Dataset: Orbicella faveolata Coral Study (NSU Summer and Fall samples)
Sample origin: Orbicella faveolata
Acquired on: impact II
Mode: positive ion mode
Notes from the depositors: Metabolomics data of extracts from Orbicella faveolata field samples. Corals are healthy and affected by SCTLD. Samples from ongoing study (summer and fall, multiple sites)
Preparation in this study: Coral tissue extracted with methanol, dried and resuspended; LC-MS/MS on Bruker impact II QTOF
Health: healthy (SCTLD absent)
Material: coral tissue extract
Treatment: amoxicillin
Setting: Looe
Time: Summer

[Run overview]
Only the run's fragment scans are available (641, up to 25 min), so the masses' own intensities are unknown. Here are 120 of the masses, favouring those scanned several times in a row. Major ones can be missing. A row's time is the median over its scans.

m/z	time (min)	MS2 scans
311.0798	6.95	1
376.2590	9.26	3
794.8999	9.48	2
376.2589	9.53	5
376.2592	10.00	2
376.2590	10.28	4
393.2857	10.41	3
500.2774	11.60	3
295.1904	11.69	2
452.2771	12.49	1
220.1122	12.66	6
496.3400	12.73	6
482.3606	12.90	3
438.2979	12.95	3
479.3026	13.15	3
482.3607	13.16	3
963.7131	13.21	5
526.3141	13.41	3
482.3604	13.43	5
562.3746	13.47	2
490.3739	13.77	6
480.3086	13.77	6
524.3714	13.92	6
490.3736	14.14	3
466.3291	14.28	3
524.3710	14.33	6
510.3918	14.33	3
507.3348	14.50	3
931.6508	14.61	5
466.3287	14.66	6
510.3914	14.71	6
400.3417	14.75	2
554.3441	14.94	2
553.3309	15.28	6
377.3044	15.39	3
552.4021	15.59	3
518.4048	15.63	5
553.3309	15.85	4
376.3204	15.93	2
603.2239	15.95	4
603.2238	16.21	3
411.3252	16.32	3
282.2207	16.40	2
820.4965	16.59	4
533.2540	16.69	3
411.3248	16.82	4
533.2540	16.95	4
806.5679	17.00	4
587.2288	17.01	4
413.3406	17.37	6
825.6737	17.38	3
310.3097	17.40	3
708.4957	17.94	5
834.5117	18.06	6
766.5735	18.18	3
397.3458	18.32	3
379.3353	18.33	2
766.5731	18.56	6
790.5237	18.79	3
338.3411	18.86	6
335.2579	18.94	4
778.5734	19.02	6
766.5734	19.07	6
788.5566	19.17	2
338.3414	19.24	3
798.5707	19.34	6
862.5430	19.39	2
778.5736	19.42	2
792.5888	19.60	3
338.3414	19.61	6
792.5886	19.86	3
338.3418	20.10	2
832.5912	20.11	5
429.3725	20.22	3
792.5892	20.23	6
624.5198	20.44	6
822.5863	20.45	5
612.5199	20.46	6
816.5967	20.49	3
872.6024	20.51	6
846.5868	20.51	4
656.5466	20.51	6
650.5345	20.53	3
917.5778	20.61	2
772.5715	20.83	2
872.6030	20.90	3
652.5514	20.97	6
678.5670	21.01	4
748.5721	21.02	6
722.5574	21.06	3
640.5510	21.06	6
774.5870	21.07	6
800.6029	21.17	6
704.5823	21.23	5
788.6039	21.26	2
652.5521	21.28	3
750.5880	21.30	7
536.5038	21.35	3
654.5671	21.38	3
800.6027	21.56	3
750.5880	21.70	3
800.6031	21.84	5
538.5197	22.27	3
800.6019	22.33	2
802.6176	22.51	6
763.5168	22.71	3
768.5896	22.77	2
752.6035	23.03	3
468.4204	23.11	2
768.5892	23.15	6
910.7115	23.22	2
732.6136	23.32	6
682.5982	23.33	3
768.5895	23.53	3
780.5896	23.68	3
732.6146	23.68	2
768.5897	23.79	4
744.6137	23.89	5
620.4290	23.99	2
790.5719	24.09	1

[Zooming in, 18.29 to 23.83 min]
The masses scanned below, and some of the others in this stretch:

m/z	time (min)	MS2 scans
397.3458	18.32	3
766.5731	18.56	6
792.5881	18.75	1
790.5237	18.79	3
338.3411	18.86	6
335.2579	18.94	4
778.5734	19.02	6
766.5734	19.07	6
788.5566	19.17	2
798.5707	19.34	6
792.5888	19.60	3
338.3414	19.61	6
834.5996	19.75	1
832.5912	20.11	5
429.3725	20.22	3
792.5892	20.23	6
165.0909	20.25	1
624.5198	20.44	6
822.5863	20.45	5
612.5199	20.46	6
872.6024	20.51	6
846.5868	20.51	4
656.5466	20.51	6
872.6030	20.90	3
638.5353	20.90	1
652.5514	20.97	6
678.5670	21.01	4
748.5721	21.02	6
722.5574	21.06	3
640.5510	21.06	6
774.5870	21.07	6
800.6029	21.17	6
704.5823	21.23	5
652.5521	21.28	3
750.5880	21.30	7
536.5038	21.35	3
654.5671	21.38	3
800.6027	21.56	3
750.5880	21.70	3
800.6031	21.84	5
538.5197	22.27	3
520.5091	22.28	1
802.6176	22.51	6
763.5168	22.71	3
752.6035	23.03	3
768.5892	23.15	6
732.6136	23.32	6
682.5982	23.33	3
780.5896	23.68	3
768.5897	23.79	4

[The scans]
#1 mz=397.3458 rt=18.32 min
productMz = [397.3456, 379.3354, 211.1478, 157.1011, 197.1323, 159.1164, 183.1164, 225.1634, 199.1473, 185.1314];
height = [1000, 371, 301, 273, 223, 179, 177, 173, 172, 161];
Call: Composition C28H45O+; not identified further. Class: Steroids and steroid derivatives.
Peak formulas, by exact mass: 397.3456 precursor; 379.3354 C28H43+ (loss of H2O); 225.1634 C17H21+; 211.1478 C16H19+; 197.1323 C15H17+; 183.1164 C14H15+; 159.1164 C12H15+; 157.1011 C12H13+

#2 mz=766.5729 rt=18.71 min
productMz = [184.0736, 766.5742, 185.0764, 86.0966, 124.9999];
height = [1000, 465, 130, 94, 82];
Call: Lipid: PC O-36:5 (C44H80NO7P, [M+H]+).
Peak formulas, by exact mass: 766.5742 precursor; 124.9999 C2H6O4P+; 86.0966 C5H12N+

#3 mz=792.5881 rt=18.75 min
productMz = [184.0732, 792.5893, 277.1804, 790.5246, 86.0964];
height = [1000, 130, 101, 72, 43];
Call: ether phosphatidylcholine; PC O-38:6; C46H82NO7P; [M+H]+.
Peak formulas, by exact mass: 792.5893 precursor; 277.1804 C17H25O3+; 86.0964 C5H12N+

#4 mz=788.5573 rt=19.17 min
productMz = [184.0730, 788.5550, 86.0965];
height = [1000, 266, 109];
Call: Composition C44H80NNaO7P+; not identified further. Class: Glycerophospholipids. This ion alone may not settle the call.
Peak formulas, by exact mass: 788.5550 precursor; 86.0965 C5H12N+

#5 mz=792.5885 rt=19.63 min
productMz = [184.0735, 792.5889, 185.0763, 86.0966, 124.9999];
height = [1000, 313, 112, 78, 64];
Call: [M+H]+ of PC O-38:6, C46H82NO7P (rule-based lipid annotation).
Peak formulas, by exact mass: 792.5889 precursor; 124.9999 C2H6O4P+; 86.0966 C5H12N+

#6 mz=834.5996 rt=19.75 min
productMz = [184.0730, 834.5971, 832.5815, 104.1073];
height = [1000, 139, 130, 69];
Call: Lipid PC 40:6 (C48H84NO8P, [M+H]+); chains and positions are not fixed.
Peak formulas, by exact mass: 834.5971 precursor; 104.1073 C5H14NO+

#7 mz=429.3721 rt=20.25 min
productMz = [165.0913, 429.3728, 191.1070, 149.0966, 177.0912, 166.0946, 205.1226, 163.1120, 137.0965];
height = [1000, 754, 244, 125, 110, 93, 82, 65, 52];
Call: Composition C29H49O2+; not identified further. Class: Prenol lipids.
Peak formulas, by exact mass: 429.3728 precursor; 205.1226 C13H17O2+; 191.1070 C12H15O2+; 177.0912 C11H13O2+; 165.0913 C10H13O2+; 163.1120 C11H15O+; 149.0966 C10H13O+; 137.0965 C9H13O+
Possible structures for C29H48O2 [M+H]+ (probability): Cc1c(C)c2c(c(C)c1O)CCC(C)(C=CCC(C)CCCC(C)CCCC(C)C)O2 (26%); something else (74%)

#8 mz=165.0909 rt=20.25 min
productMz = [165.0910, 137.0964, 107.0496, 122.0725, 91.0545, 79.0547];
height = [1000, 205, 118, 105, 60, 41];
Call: Composition C10H13O2+; not identified further. Possibly formed in the source.
Peak formulas, by exact mass: 165.0910 precursor; 137.0964 C9H13O+ (loss of CO); 122.0725 C8H10O+•; 107.0496 C7H7O+ (loss of C3H6O); 91.0545 C7H7+ (loss of C3H6O2); 79.0547 C6H7+ (loss of C4H6O2)

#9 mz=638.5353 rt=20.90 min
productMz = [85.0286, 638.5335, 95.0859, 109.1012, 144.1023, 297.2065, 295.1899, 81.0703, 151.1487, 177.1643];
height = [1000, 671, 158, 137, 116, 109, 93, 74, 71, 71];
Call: Ion formula probably C38H72NO6+.
Peak formulas, by exact mass: 638.5335 precursor; 297.2065 C17H29O4+; 295.1899 C17H27O4+; 177.1643 C13H21+; 151.1487 C11H19+; 144.1023 C7H14NO2+; 109.1012 C8H13+; 95.0859 C7H11+; 85.0286 C4H5O2+; 81.0703 C6H9+

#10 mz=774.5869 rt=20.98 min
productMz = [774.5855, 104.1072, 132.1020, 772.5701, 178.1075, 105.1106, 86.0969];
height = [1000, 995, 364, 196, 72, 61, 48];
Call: Ion formula probably C46H80NO8+.
Peak formulas, by exact mass: 774.5855 precursor; 178.1075 C7H16NO4+; 132.1020 C6H14NO2+; 104.1072 C5H14NO+; 86.0969 C5H12N+

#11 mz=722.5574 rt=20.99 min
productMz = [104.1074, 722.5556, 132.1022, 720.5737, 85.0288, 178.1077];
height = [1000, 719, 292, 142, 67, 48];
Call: Likely formula C42H75NO8 ([M+H]+, ion C42H76NO8+). Class: Glycerolipids.
Peak formulas, by exact mass: 722.5556 precursor; 178.1077 C7H16NO4+; 132.1022 C6H14NO2+; 104.1074 C5H14NO+; 85.0288 C4H5O2+

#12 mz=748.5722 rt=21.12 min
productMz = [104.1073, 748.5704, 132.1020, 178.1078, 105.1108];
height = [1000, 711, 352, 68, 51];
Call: Ion formula probably C44H78NO8+.
Peak formulas, by exact mass: 748.5704 precursor; 178.1078 C7H16NO4+; 132.1020 C6H14NO2+; 104.1073 C5H14NO+

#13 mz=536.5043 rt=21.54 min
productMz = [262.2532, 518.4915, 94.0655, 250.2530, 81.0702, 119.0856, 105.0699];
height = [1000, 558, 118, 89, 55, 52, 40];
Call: Likely formula C34H65NO3 ([M+H]+, ion C34H66NO3+). Class: Sphingolipids.
Peak formulas, by exact mass: 262.2532 C18H32N+; 250.2530 C17H32N+; 119.0856 C9H11+; 105.0699 C8H9+; 94.0655 C6H8N+; 81.0702 C6H9+

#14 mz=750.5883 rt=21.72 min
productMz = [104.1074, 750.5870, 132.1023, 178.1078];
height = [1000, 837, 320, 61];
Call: Composition C44H80NO8+; not identified further.
Peak formulas, by exact mass: 750.5870 precursor; 178.1078 C7H16NO4+; 132.1023 C6H14NO2+; 104.1074 C5H14NO+

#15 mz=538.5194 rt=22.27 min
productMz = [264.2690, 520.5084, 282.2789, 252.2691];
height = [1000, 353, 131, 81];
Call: Cer 18:1;O2/16:0, C34H67NO3, [M+H]+; ceramide by its class-specific fragments.
Peak formulas, by exact mass: 520.5084 C34H66NO2+ (loss of H2O); 282.2789 C18H36NO+; 264.2690 C18H34N+; 252.2691 C17H34N+

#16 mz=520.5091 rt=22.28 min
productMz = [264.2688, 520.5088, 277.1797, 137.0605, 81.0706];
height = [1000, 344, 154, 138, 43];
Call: Elutes with scan 15, and together they fit one molecule, C34H67NO3, as [M+H]+ there and [M+H-H2O]+ here. That would make the ion C34H66NO2+.
Peak formulas, by exact mass: 520.5088 precursor; 264.2688 C18H34N+; 137.0605 C8H9O2+; 81.0706 C6H9+

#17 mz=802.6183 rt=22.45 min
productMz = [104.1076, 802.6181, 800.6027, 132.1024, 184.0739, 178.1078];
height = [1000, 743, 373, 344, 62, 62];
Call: Likely formula C48H83NO8 ([M+H]+, ion C48H84NO8+). Class: Glycerolipids.
Peak formulas, by exact mass: 802.6181 precursor; 178.1078 C7H16NO4+; 132.1024 C6H14NO2+; 104.1076 C5H14NO+

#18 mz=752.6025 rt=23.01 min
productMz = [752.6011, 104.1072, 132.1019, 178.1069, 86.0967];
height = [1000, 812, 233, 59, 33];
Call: Ion formula probably C44H82NO8+.
Peak formulas, by exact mass: 752.6011 precursor; 178.1069 C7H16NO4+; 132.1019 C6H14NO2+; 104.1072 C5H14NO+; 86.0967 C5H12N+

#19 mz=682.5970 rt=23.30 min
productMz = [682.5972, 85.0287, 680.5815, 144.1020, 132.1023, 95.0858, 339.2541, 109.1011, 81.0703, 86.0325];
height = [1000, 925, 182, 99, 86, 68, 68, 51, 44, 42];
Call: Formula only (level 4): ion C41H80NO6+; adduct uncertain.
Peak formulas, by exact mass: 682.5972 precursor; 339.2541 C20H35O4+; 109.1011 C8H13+; 95.0858 C7H11+; 85.0287 C4H5O2+; 81.0703 C6H9+

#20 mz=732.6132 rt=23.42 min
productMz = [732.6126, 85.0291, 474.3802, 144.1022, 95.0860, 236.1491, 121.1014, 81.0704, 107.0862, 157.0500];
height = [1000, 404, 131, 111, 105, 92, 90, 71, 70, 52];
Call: Level 4: C45H82NO6+.
Peak formulas, by exact mass: 732.6126 precursor; 474.3802 C26H52NO6+; 236.1491 C10H22NO5+; 157.0500 C7H9O4+; 121.1014 C9H13+; 107.0862 C8H11+; 95.0860 C7H11+; 85.0291 C4H5O2+; 81.0704 C6H9+

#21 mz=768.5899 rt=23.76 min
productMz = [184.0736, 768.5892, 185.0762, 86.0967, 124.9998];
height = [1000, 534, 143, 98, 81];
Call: ether phosphatidylcholine; PC O-36:4; C44H82NO7P; [M+H]+.
Peak formulas, by exact mass: 768.5892 precursor; 124.9998 C2H6O4P+; 86.0967 C5H12N+

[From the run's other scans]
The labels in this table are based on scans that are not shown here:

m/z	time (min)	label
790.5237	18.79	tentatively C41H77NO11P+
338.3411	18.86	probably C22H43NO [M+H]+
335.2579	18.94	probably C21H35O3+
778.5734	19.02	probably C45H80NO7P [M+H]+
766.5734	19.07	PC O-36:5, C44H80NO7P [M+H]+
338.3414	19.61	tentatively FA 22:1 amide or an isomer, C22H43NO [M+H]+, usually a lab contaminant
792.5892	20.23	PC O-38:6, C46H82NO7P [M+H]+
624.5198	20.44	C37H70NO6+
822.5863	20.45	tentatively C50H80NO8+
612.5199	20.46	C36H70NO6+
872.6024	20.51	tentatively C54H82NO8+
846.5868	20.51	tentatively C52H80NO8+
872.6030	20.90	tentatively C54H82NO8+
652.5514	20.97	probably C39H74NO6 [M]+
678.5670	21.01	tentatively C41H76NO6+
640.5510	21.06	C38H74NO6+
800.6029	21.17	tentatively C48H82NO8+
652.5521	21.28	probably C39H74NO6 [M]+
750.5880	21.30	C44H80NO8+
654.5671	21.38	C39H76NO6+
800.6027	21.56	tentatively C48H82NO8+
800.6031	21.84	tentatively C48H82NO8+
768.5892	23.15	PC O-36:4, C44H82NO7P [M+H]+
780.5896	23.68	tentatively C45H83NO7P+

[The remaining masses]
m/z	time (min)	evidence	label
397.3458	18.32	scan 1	C28H45O+
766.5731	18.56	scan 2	PC O-36:5, C44H80NO7P [M+H]+
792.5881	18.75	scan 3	PC O-38:6, C46H82NO7P [M+H]+
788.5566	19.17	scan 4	probably C44H80NNaO7P+
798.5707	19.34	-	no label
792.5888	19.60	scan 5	PC O-38:6, C46H82NO7P [M+H]+
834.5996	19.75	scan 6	PC 40:6, C48H84NO8P [M+H]+
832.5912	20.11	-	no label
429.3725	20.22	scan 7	C29H49O2+
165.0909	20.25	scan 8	C10H13O2+
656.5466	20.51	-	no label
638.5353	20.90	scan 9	tentatively C38H72NO6+
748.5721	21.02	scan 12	tentatively C44H78NO8+
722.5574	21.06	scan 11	probably C42H75NO8 [M+H]+
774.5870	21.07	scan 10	tentatively C46H80NO8+
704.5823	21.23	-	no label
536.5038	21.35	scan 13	probably C34H65NO3 [M+H]+
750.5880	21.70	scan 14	C44H80NO8+
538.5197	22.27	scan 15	Cer 18:1;O2/16:0, C34H67NO3 [M+H]+
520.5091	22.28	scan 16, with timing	probably [M+H-H2O]+ of the molecule that gives 538.5197 (Cer 18:1;O2/16:0)
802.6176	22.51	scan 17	probably C48H83NO8 [M+H]+
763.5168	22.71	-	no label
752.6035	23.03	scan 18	tentatively C44H82NO8+
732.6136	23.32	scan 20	C45H82NO6+
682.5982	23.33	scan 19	C41H80NO6+
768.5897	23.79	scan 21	PC O-36:4, C44H82NO7P [M+H]+

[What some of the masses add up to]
- At 22.27 min, 2 masses probably come from one molecule, Cer 18:1;O2/16:0 (C34H67NO3): 538.5197 [M+H]+ and 520.5091 [M+H-H2O]+.